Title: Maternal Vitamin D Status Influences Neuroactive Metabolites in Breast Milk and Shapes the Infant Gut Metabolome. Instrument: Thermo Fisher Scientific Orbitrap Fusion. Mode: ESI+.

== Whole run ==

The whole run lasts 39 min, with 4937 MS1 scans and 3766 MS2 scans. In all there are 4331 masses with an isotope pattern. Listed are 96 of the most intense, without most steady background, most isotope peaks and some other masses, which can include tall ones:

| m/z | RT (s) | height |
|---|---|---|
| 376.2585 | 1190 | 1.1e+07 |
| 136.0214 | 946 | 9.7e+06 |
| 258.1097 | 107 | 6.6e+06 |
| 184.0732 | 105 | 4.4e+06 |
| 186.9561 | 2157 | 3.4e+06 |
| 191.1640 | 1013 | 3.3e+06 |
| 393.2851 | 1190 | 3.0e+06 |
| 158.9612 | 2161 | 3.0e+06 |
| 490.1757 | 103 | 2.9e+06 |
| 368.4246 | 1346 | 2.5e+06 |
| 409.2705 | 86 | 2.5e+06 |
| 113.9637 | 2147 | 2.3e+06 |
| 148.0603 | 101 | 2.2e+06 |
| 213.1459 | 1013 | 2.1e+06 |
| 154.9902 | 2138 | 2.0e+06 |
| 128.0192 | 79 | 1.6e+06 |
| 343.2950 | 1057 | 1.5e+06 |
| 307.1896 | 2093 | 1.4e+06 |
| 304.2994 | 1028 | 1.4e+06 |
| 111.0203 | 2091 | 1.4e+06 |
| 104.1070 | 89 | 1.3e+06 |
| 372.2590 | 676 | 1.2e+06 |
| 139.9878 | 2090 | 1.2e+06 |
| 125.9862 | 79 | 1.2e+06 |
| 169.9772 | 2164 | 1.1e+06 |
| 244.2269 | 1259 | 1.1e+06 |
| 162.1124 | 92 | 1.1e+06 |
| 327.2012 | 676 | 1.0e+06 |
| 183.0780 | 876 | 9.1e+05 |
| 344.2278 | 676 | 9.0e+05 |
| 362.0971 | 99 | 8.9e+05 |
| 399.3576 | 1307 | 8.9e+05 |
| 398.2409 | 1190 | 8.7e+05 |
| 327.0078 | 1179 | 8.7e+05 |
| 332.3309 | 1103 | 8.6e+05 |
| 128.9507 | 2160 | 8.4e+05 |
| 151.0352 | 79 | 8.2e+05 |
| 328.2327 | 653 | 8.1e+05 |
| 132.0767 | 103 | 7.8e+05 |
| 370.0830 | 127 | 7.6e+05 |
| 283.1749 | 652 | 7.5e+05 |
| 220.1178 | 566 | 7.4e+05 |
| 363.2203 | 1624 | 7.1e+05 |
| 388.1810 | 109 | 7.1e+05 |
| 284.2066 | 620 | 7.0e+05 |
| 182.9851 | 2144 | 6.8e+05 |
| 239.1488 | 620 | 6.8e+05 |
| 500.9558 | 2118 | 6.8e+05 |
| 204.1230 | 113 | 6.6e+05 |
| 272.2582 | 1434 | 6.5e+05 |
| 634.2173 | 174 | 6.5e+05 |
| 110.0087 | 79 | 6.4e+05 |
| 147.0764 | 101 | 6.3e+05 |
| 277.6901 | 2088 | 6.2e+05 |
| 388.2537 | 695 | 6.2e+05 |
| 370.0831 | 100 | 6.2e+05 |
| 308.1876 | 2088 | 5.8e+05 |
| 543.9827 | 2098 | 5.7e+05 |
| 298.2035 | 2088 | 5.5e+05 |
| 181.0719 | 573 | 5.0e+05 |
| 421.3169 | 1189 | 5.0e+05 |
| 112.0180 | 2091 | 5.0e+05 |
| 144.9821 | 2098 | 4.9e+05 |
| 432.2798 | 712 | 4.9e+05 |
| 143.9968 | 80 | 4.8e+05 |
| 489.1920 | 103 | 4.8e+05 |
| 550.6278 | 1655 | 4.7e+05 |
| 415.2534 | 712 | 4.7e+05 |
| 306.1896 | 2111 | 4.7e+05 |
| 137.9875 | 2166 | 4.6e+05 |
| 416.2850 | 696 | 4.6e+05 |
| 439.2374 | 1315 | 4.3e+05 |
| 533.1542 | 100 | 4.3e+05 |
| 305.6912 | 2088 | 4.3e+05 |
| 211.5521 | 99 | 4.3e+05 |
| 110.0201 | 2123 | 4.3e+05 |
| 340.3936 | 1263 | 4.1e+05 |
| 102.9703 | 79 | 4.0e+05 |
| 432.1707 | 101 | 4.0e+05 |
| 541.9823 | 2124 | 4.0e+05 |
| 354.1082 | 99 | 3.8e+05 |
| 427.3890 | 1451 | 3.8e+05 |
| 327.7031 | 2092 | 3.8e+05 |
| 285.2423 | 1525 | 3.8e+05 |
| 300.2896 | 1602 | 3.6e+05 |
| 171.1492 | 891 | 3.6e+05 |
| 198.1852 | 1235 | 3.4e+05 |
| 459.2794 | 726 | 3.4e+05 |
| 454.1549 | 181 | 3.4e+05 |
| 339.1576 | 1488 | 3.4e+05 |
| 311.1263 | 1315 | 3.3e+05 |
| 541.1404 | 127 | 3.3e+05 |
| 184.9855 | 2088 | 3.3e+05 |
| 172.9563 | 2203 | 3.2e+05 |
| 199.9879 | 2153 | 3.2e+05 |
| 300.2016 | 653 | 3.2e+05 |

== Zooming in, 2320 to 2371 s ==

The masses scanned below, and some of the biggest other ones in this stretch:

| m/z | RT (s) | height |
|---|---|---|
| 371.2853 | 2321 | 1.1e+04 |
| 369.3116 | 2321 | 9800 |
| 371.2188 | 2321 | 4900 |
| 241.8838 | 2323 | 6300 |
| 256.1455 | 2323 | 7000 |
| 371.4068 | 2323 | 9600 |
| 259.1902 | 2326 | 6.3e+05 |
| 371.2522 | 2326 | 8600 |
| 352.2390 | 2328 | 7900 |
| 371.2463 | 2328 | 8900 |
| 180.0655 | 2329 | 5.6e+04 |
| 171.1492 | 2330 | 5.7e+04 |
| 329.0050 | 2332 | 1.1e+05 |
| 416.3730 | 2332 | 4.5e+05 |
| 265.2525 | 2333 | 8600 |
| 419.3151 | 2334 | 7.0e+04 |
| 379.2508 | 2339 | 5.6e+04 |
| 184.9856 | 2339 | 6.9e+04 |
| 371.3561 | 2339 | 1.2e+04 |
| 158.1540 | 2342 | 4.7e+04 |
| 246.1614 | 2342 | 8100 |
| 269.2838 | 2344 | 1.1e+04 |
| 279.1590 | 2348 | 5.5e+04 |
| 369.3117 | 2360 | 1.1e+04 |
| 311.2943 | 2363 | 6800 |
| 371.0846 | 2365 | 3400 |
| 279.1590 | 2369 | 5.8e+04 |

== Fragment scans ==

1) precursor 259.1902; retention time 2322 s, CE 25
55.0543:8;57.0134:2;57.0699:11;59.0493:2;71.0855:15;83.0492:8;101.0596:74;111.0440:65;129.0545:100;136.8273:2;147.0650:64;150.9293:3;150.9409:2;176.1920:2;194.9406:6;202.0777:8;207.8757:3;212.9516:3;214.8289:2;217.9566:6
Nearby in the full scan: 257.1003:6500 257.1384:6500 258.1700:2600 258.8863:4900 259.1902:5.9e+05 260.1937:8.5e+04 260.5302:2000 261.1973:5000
Likely Mono(2-ethylhexyl) adipate, CCCCC(CC)COC(=O)CCCCC(=O)O or a close isomer (C14H26O4, [M+H]+). Likely class: Fatty Acyls.
Assigned peaks:
  55.0543 C4H7+
  57.0699 C4H9+
  71.0855 C5H11+
  83.0492 C5H7O+
  101.0596 C5H9O2+
  111.0440 C6H7O2+
  129.0545 C6H9O3+
  147.0650 C6H11O4+
Chance of each structure for C14H26O4 [M+H]+:
  Mono(2-ethylhexyl) adipate, CCCCC(CC)COC(=O)CCCCC(=O)O 0.20
  Diisobutyl adipate, CC(C)COC(=O)CCCCC(=O)OCC(C)C 0.04
  not listed 0.76

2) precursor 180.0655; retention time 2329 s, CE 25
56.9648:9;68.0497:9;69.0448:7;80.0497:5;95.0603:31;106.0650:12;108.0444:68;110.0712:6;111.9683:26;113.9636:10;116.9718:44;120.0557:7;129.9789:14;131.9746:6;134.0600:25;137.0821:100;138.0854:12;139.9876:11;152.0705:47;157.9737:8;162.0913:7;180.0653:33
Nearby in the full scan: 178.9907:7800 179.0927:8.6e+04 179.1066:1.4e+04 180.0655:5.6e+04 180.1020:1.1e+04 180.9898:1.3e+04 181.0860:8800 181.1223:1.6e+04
Tentative composition C9H10NO3+. The call may need more than this one scan. Much of the strong signal is not assigned to this ion.

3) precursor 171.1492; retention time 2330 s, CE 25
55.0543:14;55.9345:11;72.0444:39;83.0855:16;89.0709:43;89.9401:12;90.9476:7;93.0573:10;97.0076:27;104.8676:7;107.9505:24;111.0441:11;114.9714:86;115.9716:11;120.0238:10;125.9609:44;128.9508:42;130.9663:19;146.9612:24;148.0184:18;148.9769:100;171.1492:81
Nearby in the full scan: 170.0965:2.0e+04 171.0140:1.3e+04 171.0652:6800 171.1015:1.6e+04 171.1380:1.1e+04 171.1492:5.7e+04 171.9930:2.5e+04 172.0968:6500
Tentative composition C9H19N2O+. This scan alone may not settle the call. Much of the strong signal is not assigned to this ion. The spectrum may be mixed.

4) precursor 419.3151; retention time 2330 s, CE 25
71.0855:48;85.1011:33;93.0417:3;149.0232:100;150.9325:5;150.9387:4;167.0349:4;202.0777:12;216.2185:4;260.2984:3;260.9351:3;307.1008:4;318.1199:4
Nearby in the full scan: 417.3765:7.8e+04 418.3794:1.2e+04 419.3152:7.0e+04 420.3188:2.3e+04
Likely Diisononyl phthalate, CC(C)CCCCCCOC(=O)c1ccccc1C(=O)OCCCCCCC(C)C or a close isomer (C26H42O4, [M+H]+). Likely class: Benzene and substituted derivatives.
Assigned peaks:
  71.0855 C5H11+
  85.1011 C6H13+
  149.0232 C8H5O3+
Chance of each structure for C26H42O4 [M+H]+:
  Diisononyl phthalate, CC(C)CCCCCCOC(=O)c1ccccc1C(=O)OCCCCCCC(C)C 0.21
  Bis(3,5,5-trimethylhexyl) phthalate, CC(CCOC(=O)c1ccccc1C(=O)OCCC(C)CC(C)(C)C)CC(C)(C)C 0.09
  bis(2,4-dimethylheptyl) benzene-1,2-dicarboxylate, CCCC(C)CC(C)COC(=O)c1ccccc1C(=O)OCC(C)CC(C)CCC 0.05
  Dinonyl phthalate, CCCCCCCCCOC(=O)c1ccccc1C(=O)OCCCCCCCCC 0.04
  not listed 0.61

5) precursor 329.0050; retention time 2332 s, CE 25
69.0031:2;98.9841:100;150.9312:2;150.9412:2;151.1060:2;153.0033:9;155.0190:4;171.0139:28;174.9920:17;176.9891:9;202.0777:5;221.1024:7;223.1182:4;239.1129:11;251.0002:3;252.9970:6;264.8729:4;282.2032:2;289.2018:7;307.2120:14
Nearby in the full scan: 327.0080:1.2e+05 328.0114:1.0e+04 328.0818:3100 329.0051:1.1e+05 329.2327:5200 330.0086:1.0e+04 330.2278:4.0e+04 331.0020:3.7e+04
Tentative composition C9H19Cl3O4P+. The selected precursor is its M+2 isotope peak.

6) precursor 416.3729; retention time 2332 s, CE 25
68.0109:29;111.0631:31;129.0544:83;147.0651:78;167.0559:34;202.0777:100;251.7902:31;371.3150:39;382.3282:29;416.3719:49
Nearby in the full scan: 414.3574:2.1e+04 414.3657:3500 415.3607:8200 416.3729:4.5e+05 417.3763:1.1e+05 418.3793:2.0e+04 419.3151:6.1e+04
Tentative composition C24H50NO4+.

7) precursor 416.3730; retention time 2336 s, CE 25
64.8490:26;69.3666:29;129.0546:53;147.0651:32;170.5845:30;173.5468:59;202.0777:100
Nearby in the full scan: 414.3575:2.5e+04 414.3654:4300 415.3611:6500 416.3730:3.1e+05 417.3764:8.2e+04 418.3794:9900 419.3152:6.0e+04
Tentative composition C24H50NO4+.

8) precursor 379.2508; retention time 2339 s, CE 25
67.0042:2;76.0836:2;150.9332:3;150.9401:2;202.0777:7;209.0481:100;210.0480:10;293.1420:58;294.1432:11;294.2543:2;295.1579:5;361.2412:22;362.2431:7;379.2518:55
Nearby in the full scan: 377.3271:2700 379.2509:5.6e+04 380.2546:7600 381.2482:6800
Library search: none. Tentative formulas, best first: C19H39O5S+, score 0.87. The first would be C19H38O5S as [M+H]+. If C19H39O5S+: fragment formulas: 361.2412 C19H37O4S+, 295.1579 C13H27O5S+, 293.1420 C13H25O5S+, 209.0481 C7H13O5S+. Mass differences fit H2O to 361.2412.

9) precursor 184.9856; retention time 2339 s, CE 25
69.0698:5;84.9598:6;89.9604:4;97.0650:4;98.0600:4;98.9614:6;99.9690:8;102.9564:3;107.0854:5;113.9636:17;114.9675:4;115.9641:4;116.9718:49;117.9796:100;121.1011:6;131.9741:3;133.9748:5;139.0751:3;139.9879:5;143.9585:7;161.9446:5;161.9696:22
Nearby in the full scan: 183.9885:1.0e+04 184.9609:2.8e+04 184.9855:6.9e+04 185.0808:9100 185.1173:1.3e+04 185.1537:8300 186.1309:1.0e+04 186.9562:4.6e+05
Reads as inorganic or metal-containing ion.

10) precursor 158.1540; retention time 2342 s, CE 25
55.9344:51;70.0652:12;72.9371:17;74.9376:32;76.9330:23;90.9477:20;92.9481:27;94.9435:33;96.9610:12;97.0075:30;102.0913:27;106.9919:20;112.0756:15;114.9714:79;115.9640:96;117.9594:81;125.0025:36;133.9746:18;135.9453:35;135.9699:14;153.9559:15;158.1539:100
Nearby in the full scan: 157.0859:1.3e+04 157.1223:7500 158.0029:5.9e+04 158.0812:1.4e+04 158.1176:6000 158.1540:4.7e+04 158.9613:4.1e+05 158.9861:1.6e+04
Tentative composition C9H20NO+. The call may need more than this one scan. Much of the strong signal is not assigned to this ion. The spectrum may be mixed.

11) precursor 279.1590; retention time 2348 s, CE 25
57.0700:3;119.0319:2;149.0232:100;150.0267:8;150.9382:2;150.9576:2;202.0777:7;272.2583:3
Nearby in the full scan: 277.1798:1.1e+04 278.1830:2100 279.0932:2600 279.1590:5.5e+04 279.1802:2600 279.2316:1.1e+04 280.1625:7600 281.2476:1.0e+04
C16H23O4+; most likely C16H22O4 as [M+H]+. No structure assigned.
Assigned peaks:
  149.0232 C8H5O3+

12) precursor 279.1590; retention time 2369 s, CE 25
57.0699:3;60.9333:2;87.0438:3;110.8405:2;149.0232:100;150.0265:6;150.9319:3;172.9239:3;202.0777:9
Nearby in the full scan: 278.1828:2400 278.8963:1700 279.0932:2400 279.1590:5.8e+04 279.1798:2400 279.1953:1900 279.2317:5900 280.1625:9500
C16H23O4+; most likely C16H22O4 as [M+H]+. No structure assigned. Likely class: Benzene and substituted derivatives.
Assigned peaks:
  149.0232 C8H5O3+

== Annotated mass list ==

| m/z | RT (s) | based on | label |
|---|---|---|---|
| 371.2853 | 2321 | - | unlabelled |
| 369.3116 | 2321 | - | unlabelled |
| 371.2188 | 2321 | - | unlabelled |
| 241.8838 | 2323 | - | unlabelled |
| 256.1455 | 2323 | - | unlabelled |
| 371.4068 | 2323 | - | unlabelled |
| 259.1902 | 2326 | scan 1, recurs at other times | likely Mono(2-ethylhexyl) adipate or an isomer, C14H26O4 [M+H]+, usually a lab contaminant (perhaps background, or a peak's tail) |
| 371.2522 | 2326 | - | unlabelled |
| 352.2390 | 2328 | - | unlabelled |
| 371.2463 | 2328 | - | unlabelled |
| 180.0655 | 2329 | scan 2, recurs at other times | tentatively C9H10NO3+ (the spectrum may be mixed) (perhaps background, or a peak's tail) |
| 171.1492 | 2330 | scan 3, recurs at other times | tentatively C9H19N2O+ (the spectrum may be mixed) (perhaps background, or a peak's tail) |
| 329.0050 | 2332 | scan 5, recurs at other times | perhaps an isotope peak of C9H19Cl3O4P+ (perhaps background, or a peak's tail) |
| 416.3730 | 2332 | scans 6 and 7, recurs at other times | tentatively C24H50NO4+ (perhaps background, or a peak's tail) |
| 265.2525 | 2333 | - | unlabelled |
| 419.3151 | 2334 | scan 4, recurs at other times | likely Diisononyl phthalate or an isomer, C26H42O4 [M+H]+, usually a lab contaminant (perhaps background, or a peak's tail) |
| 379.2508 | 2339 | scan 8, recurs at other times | unlabelled (perhaps background, or a peak's tail) |
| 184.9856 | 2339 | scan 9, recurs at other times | probably an inorganic or metal-containing ion (perhaps background, or a peak's tail) |
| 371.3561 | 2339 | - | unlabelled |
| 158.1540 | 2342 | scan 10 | tentatively C9H20NO+ (the spectrum may be mixed) |
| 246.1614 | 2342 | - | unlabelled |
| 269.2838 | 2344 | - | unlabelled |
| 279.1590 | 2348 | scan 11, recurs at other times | probably C16H22O4 [M+H]+ (perhaps background, or a peak's tail) |
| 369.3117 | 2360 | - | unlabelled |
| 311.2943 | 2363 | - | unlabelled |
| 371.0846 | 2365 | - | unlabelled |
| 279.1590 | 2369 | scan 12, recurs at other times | probably C16H22O4 [M+H]+ (perhaps background, or a peak's tail) |